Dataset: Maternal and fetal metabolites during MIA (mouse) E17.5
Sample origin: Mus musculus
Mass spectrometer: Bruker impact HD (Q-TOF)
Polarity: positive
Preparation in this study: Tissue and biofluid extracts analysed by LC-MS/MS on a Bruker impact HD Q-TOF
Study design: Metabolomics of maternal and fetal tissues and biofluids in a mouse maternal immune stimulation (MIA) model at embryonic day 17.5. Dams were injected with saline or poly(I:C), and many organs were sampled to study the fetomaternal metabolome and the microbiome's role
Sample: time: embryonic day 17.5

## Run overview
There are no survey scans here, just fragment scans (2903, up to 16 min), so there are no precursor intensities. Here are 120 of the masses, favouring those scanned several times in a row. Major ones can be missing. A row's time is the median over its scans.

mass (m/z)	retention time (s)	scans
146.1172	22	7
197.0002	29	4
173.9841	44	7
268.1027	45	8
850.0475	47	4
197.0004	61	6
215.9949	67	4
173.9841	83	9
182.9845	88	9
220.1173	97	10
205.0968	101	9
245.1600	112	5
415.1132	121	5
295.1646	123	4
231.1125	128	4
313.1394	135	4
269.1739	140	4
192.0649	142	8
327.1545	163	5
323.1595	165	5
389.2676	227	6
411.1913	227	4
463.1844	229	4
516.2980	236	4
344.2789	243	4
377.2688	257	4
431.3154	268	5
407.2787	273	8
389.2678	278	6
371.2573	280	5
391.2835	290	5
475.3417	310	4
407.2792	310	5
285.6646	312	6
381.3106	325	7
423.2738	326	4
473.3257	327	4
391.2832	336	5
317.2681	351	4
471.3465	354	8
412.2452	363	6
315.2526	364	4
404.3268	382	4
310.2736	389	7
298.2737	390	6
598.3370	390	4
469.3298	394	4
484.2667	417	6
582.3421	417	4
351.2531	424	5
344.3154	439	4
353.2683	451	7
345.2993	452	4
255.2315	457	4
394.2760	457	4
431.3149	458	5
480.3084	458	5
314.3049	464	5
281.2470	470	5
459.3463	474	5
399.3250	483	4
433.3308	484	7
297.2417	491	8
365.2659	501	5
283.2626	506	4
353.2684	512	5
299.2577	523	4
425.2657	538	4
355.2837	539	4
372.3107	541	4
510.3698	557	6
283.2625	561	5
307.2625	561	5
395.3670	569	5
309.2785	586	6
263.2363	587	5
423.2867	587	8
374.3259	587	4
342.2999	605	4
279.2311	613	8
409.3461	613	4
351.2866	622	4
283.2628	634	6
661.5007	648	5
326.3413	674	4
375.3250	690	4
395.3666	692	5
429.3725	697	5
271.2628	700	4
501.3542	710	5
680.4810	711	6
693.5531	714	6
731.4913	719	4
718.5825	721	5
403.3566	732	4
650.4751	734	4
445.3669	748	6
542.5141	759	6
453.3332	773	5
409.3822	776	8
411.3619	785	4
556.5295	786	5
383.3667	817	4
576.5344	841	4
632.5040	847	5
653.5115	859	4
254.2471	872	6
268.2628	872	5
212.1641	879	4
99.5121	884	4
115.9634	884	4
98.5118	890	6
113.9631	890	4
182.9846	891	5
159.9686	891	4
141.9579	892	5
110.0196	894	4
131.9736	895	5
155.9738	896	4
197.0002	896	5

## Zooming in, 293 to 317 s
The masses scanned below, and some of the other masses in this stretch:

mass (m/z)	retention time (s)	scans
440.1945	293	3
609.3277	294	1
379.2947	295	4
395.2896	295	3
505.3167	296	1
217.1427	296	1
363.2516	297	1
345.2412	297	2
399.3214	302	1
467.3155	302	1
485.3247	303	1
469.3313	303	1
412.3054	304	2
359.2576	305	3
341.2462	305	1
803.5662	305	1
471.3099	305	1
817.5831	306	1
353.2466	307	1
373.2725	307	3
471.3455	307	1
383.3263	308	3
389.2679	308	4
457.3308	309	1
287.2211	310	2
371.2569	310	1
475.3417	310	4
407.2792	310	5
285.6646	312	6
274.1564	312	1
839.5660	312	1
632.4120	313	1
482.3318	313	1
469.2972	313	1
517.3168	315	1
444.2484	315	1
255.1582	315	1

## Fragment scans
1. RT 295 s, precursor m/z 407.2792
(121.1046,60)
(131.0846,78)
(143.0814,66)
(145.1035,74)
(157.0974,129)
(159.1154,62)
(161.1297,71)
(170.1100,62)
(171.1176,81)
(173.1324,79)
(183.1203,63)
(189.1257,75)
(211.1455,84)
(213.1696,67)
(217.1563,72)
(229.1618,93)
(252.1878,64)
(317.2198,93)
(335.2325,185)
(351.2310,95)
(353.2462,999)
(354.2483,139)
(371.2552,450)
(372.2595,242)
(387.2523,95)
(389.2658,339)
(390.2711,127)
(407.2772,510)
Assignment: [M+H]+ of C24H38O5; probably 3-alpha-7-beta-12-keto, CC(CCC(=O)O)C1CCC2C3C(O)CC4CC(O)CCC4(C)C3CC(=O)C12C or a near isomer. (p = 0.73). Likely class: Steroids and steroid derivatives. A better scan would help confirm this.
Fragment ions: 131.0846 C10H11+ | 159.1154 C12H15+ | 173.1324 C13H17+ | 189.1257 C13H17O+ | 353.2462 C24H33O2+ loss of 3 H2O | 371.2552 C24H35O3+ loss of 2 H2O | 389.2658 C24H37O4+ loss of H2O | 407.2772 precursor
Structure candidates for C24H38O5 [M+H]+, most likely first: 3-alpha-7-beta-12-keto, CC(CCC(=O)O)C1CCC2C3C(O)CC4CC(O)CCC4(C)C3CC(=O)C12C 0.23 | CC(CCC(=O)O)C1CCC2C3C(=O)CC4CC(O)CCC4(C)C3C(O)CC12C 0.08 | 3alpha,12beta-Dihydroxy-11-oxo-5beta-cholan-24-oic Acid, CC(CCC(=O)O)C1CCC2C3CCC4CC(O)CCC4(C)C3C(=O)C(O)C12C 0.07 | CC(CCC(=O)O)C1CC(=O)C2C3CCC4CC(O)CCC4(C)C3CC(O)C12C 0.03 | something else 0.59

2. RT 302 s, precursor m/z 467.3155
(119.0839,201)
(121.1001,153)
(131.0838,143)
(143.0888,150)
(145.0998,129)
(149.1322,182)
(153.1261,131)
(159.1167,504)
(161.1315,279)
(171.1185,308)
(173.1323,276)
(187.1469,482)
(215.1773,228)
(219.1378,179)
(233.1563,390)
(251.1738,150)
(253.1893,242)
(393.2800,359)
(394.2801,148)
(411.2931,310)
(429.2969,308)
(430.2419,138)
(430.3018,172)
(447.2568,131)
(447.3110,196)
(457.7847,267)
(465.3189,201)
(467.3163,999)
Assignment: Tentative composition C30H43O4+.

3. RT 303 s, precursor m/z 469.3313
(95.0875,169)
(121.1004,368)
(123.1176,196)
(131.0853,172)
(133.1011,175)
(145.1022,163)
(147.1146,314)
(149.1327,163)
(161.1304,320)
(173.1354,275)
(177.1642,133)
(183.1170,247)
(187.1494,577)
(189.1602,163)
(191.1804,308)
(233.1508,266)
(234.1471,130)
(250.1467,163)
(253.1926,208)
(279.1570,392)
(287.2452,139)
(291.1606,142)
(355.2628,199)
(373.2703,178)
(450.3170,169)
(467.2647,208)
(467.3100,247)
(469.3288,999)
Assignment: Tentative composition C30H45O4+.

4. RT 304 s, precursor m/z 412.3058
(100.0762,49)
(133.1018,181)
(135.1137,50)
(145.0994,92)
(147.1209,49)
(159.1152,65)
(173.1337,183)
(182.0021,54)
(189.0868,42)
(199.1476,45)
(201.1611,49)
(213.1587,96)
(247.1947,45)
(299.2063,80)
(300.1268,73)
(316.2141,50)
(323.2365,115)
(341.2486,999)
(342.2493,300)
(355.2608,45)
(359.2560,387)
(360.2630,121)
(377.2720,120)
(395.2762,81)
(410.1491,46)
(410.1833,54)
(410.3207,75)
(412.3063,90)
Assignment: Composition C23H42NO5+; not identified further.

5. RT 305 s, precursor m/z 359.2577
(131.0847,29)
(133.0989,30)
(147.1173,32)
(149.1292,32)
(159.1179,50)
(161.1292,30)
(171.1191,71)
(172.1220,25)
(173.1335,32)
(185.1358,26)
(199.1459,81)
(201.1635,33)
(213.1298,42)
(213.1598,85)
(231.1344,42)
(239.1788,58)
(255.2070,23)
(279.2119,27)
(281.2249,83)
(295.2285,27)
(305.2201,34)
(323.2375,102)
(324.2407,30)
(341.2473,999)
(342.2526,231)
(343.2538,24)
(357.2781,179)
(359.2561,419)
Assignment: Composition C23H35O3+; not identified further. (p = 1.00). Likely class: Steroids and steroid derivatives.
Fragment ions: 239.1788 C18H23+ loss of C5H12O3 | 281.2249 C21H29+ loss of C2H6O3 | 341.2473 C23H33O2+ loss of H2O | 359.2561 precursor
Structure candidates for C23H38O5 [M+H-2H2O]+, most likely first: Noravicholic acid, CC(CC(=O)O)C1C(O)CC2C3C(O)CC4CC(O)CCC4(C)C3CCC21C 0.10 | Norcholic acid, CC(CC(=O)O)C1CCC2C3C(O)CC4CC(O)CCC4(C)C3CC(O)C12C 0.06 | something else 0.84

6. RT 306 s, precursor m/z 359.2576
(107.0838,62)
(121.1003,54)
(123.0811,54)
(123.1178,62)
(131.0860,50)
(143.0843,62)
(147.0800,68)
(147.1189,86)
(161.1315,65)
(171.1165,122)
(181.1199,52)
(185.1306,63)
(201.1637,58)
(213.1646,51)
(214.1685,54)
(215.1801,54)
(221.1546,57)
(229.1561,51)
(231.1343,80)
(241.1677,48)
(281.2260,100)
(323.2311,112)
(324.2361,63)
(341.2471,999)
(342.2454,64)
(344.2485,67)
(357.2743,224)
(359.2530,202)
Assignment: C23H35O3+; most likely C23H34O3 as [M+H]+. No structure assigned. (p = 0.77). Likely class: Steroids and steroid derivatives.
Fragment ions: 121.1003 C9H13+ | 131.0860 C10H11+ | 143.0843 C11H11+ | 147.0800 C10H11O+ | 161.1315 C12H17+ loss of C11H18O3 | 171.1165 C13H15+ loss of C10H20O3 | 201.1637 C15H21+ loss of C8H14O3 | 281.2260 C21H29+ loss of C2H6O3 | 341.2471 C23H33O2+ loss of H2O | 359.2530 precursor

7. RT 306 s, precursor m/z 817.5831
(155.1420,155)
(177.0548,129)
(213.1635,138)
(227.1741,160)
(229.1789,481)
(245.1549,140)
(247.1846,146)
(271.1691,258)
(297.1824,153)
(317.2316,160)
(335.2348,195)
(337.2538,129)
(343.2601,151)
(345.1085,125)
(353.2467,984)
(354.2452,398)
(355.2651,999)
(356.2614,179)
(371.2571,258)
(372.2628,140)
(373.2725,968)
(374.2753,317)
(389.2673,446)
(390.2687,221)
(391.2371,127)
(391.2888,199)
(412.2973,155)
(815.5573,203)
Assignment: Composition C48H81O10+; not identified further. (p = 1.00). Likely class: Steroids and steroid derivatives.
Fragment ions: 155.1420 C10H19O+ | 177.0548 C10H9O3+ | 213.1635 C16H21+ | 229.1789 C13H25O3+ | 271.1691 C18H23O2+ | 297.1824 C20H25O2+ | 317.2316 C17H33O5+ | 335.2348 C24H31O+ | 353.2467 C24H33O2+ | 371.2571 C24H35O3+ | 372.2628 C24H36O3+• | 373.2725 C24H37O3+ | 389.2673 C24H37O4+ | 412.2973 C27H40O3+•

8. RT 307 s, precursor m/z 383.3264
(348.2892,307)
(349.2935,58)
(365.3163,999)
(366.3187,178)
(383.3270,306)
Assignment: C22H43N2O3+; most likely C22H42N2O3 as [M+H]+. No structure assigned. (p = 0.97).
Fragment ions: 348.2892 C22H38NO2+ loss of H2O + NH3 | 365.3163 C22H41N2O2+ loss of H2O | 383.3270 precursor

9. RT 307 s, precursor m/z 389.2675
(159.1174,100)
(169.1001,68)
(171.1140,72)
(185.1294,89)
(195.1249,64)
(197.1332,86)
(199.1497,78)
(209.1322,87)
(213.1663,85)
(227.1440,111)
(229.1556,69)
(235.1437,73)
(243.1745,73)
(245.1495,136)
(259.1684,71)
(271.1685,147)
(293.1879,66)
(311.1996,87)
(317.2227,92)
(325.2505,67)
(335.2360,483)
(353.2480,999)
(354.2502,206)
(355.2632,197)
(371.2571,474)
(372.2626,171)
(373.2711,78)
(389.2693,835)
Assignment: Elutes with scan 1, and together they fit one molecule, C24H38O5, as [M+H]+ there and [M+H-H2O]+ here. The ion is then C24H37O4+.

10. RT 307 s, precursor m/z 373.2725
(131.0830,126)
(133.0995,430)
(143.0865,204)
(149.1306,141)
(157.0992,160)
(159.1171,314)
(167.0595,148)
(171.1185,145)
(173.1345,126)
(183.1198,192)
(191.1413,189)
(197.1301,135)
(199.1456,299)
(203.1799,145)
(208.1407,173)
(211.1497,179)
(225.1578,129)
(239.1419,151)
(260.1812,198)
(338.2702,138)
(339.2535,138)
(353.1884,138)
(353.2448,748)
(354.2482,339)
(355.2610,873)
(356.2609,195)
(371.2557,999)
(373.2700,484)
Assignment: Composition C24H37O3+; not identified further. May be an in-source fragment.

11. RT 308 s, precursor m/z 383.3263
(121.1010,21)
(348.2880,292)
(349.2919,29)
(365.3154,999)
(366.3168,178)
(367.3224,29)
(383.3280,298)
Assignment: C22H43N2O3+; most likely C22H42N2O3 as [M+H]+. No structure assigned. (p = 0.96).
Fragment ions: 348.2880 C22H38NO2+ loss of H2O + NH3 | 365.3154 C22H41N2O2+ loss of H2O | 383.3280 precursor

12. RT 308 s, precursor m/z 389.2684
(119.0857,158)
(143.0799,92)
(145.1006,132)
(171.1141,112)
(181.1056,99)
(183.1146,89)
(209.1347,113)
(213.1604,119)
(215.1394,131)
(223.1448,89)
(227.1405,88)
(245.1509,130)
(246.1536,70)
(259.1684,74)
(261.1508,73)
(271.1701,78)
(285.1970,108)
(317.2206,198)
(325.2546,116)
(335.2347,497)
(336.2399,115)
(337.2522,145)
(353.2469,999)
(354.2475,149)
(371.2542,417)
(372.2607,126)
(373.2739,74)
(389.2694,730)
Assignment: This mass peaks at the same time as that of scan 1, and together they fit one molecule, C24H38O5, as [M+H]+ there and [M+H-H2O]+ here. So this ion is probably C24H37O4+.

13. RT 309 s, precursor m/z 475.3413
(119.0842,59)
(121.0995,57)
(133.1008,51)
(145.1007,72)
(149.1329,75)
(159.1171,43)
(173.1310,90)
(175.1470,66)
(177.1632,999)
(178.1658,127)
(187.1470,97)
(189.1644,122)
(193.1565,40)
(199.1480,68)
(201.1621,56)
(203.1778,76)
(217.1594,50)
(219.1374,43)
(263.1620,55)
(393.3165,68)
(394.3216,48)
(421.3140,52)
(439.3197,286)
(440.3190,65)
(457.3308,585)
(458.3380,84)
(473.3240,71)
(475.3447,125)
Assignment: Composition C29H47O5+; not identified further. (p = 1.00).
Fragment ions: 119.0842 C9H11+ | 133.1008 C10H13+ | 145.1007 C11H13+ | 149.1329 C11H17+ | 159.1171 C12H15+ | 173.1310 C13H17+ | 175.1470 C13H19+ | 177.1632 C13H21+ | 187.1470 C14H19+ | 199.1480 C15H19+ | 201.1621 C15H21+ | 203.1778 C15H23+ | 219.1374 C14H19O2+ | 263.1620 C16H23O3+ | 439.3197 C29H43O3+ loss of 2 H2O | 457.3308 C29H45O4+ loss of H2O | 475.3447 precursor

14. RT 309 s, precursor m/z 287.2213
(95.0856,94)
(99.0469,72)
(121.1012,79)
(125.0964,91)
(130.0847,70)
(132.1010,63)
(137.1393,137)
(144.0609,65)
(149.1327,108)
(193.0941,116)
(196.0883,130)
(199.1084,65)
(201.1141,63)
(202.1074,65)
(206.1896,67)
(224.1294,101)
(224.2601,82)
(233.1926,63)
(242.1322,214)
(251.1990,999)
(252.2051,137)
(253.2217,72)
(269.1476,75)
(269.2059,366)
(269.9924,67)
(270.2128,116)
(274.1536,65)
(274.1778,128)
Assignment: C16H31O4+; most likely C16H30O4 as [M+H]+. No structure assigned. Much of the strong signal is not assigned to this ion.

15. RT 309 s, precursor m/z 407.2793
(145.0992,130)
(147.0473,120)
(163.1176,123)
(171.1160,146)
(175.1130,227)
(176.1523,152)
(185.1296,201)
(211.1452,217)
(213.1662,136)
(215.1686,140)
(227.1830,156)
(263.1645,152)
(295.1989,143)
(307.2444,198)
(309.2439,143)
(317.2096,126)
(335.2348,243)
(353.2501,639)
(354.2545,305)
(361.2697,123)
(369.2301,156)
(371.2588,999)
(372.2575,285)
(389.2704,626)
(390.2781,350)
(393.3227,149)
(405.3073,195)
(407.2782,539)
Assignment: C24H39O5+; most likely C24H38O5 as [M+H]+. No structure assigned.

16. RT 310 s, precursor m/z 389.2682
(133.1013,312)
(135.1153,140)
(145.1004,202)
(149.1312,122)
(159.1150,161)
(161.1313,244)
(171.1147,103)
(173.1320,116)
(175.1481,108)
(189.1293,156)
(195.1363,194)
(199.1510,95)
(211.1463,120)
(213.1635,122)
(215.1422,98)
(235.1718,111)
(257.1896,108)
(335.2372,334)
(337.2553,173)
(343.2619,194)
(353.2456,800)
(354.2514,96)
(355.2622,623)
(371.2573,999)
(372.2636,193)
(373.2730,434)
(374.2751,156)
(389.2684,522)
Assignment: This mass peaks at the same time as that of scan 1, and the two masses fit one molecule, C24H38O5, as [M+H]+ there and [M+H-H2O]+ here. So this ion is probably C24H37O4+.
Fragment ions: 133.1013 C10H13+ | 145.1004 C11H13+ | 149.1312 C11H17+ | 161.1313 C12H17+ | 173.1320 C13H17+ | 175.1481 C13H19+ | 195.1363 C12H19O2+ loss of C12H18O2 | 211.1463 C16H19+ loss of C8H18O4 | 213.1635 C16H21+ loss of C8H16O4 | 215.1422 C15H19O+ loss of C9H18O3 | 257.1896 C18H25O+ loss of C6H12O3 | 335.2372 C24H31O+ loss of 3 H2O | 343.2619 C23H35O2+ loss of CH2O2 | 353.2456 C24H33O2+ loss of 2 H2O | 371.2573 C24H35O3+ loss of H2O | 389.2684 precursor

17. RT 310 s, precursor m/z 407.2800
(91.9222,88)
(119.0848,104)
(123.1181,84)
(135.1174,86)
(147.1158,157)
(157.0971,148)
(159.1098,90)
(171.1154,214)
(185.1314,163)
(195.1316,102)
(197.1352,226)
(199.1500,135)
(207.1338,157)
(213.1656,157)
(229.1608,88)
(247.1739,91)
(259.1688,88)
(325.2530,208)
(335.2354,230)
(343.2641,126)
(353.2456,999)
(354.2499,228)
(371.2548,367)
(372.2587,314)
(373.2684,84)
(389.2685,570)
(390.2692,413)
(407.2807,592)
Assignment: Losses from the precursor: H2O to 389.2685, CH2O2 + H2O to 343.2641. Fragments with one fitting formula: 171.1154 C13H15+, 147.1158 C11H15+, 119.0848 C9H11+.

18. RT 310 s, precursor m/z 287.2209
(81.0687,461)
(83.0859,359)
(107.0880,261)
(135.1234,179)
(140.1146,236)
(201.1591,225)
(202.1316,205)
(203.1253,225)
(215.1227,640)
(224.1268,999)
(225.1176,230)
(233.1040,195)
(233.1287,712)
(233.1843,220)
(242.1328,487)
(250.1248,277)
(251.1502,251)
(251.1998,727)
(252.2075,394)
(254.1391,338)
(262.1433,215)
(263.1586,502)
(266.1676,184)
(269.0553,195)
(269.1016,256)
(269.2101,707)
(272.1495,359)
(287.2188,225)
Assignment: Composition C16H31O4+; not identified further. Much of the strong signal is not assigned to this ion.

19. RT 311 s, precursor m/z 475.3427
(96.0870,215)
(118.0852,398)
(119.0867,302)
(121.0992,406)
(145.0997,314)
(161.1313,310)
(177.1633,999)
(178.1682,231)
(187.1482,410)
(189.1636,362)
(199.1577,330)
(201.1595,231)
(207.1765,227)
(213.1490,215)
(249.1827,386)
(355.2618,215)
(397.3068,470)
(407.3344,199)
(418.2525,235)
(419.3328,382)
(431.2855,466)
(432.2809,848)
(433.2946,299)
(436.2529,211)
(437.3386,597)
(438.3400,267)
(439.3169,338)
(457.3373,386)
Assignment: Tentative composition C29H47O5+. A better scan would help confirm this. Much of the strong signal is not assigned to this ion.

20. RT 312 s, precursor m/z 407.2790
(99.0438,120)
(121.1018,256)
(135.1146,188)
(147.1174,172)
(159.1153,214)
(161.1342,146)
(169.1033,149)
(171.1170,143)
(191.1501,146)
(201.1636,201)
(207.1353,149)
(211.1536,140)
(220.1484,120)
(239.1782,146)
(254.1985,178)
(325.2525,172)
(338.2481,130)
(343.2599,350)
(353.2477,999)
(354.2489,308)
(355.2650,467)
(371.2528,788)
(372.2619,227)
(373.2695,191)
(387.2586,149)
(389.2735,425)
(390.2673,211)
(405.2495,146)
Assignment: Composition C24H39O5+; not identified further.

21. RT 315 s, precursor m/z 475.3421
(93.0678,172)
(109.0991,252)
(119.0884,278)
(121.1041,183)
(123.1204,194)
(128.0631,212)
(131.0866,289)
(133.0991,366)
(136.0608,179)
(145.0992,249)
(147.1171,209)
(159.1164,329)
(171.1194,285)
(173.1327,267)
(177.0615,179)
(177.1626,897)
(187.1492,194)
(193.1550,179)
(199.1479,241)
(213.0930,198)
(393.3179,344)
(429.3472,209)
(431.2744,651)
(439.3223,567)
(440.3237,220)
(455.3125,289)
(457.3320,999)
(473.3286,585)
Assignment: Tentative composition C29H47O5+.

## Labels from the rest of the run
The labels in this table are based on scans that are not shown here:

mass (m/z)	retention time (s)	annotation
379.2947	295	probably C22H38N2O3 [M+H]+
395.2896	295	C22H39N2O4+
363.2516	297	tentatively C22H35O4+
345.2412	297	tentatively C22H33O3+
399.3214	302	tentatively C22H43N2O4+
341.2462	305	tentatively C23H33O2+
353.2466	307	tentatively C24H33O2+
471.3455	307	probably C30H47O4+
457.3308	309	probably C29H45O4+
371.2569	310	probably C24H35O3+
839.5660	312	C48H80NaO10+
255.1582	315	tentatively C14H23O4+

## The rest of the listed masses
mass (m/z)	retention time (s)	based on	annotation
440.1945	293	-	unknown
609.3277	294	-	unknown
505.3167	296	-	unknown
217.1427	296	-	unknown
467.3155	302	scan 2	tentatively C30H43O4+
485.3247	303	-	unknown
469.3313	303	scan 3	tentatively C30H45O4+
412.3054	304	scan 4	probably C23H42NO5+
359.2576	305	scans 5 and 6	probably C23H34O3 [M+H]+
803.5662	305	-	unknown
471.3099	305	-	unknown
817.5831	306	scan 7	C48H81O10+
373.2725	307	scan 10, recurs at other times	probably C24H37O3+ (perhaps background, or a peak's tail)
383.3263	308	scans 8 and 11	probably C22H42N2O3 [M+H]+
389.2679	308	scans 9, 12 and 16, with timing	probably [M+H-H2O]+ of the molecule that gives 407.2792 (likely 3-alpha-7-beta-12-keto or an isomer)
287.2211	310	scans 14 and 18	probably C16H30O4 [M+H]+ (the spectrum may be mixed)
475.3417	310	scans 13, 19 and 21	C29H47O5+
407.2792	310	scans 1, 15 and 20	likely 3-alpha-7-beta-12-keto or an isomer, C24H38O5 [M+H]+
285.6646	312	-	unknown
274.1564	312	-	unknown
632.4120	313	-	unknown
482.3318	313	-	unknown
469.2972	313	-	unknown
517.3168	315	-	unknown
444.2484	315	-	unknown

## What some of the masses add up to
- At 310 s, 2 masses probably come from one molecule, likely 3-alpha-7-beta-12-keto or an isomer (C24H38O5): 407.2792 [M+H]+ and 389.2679 [M+H-H2O]+.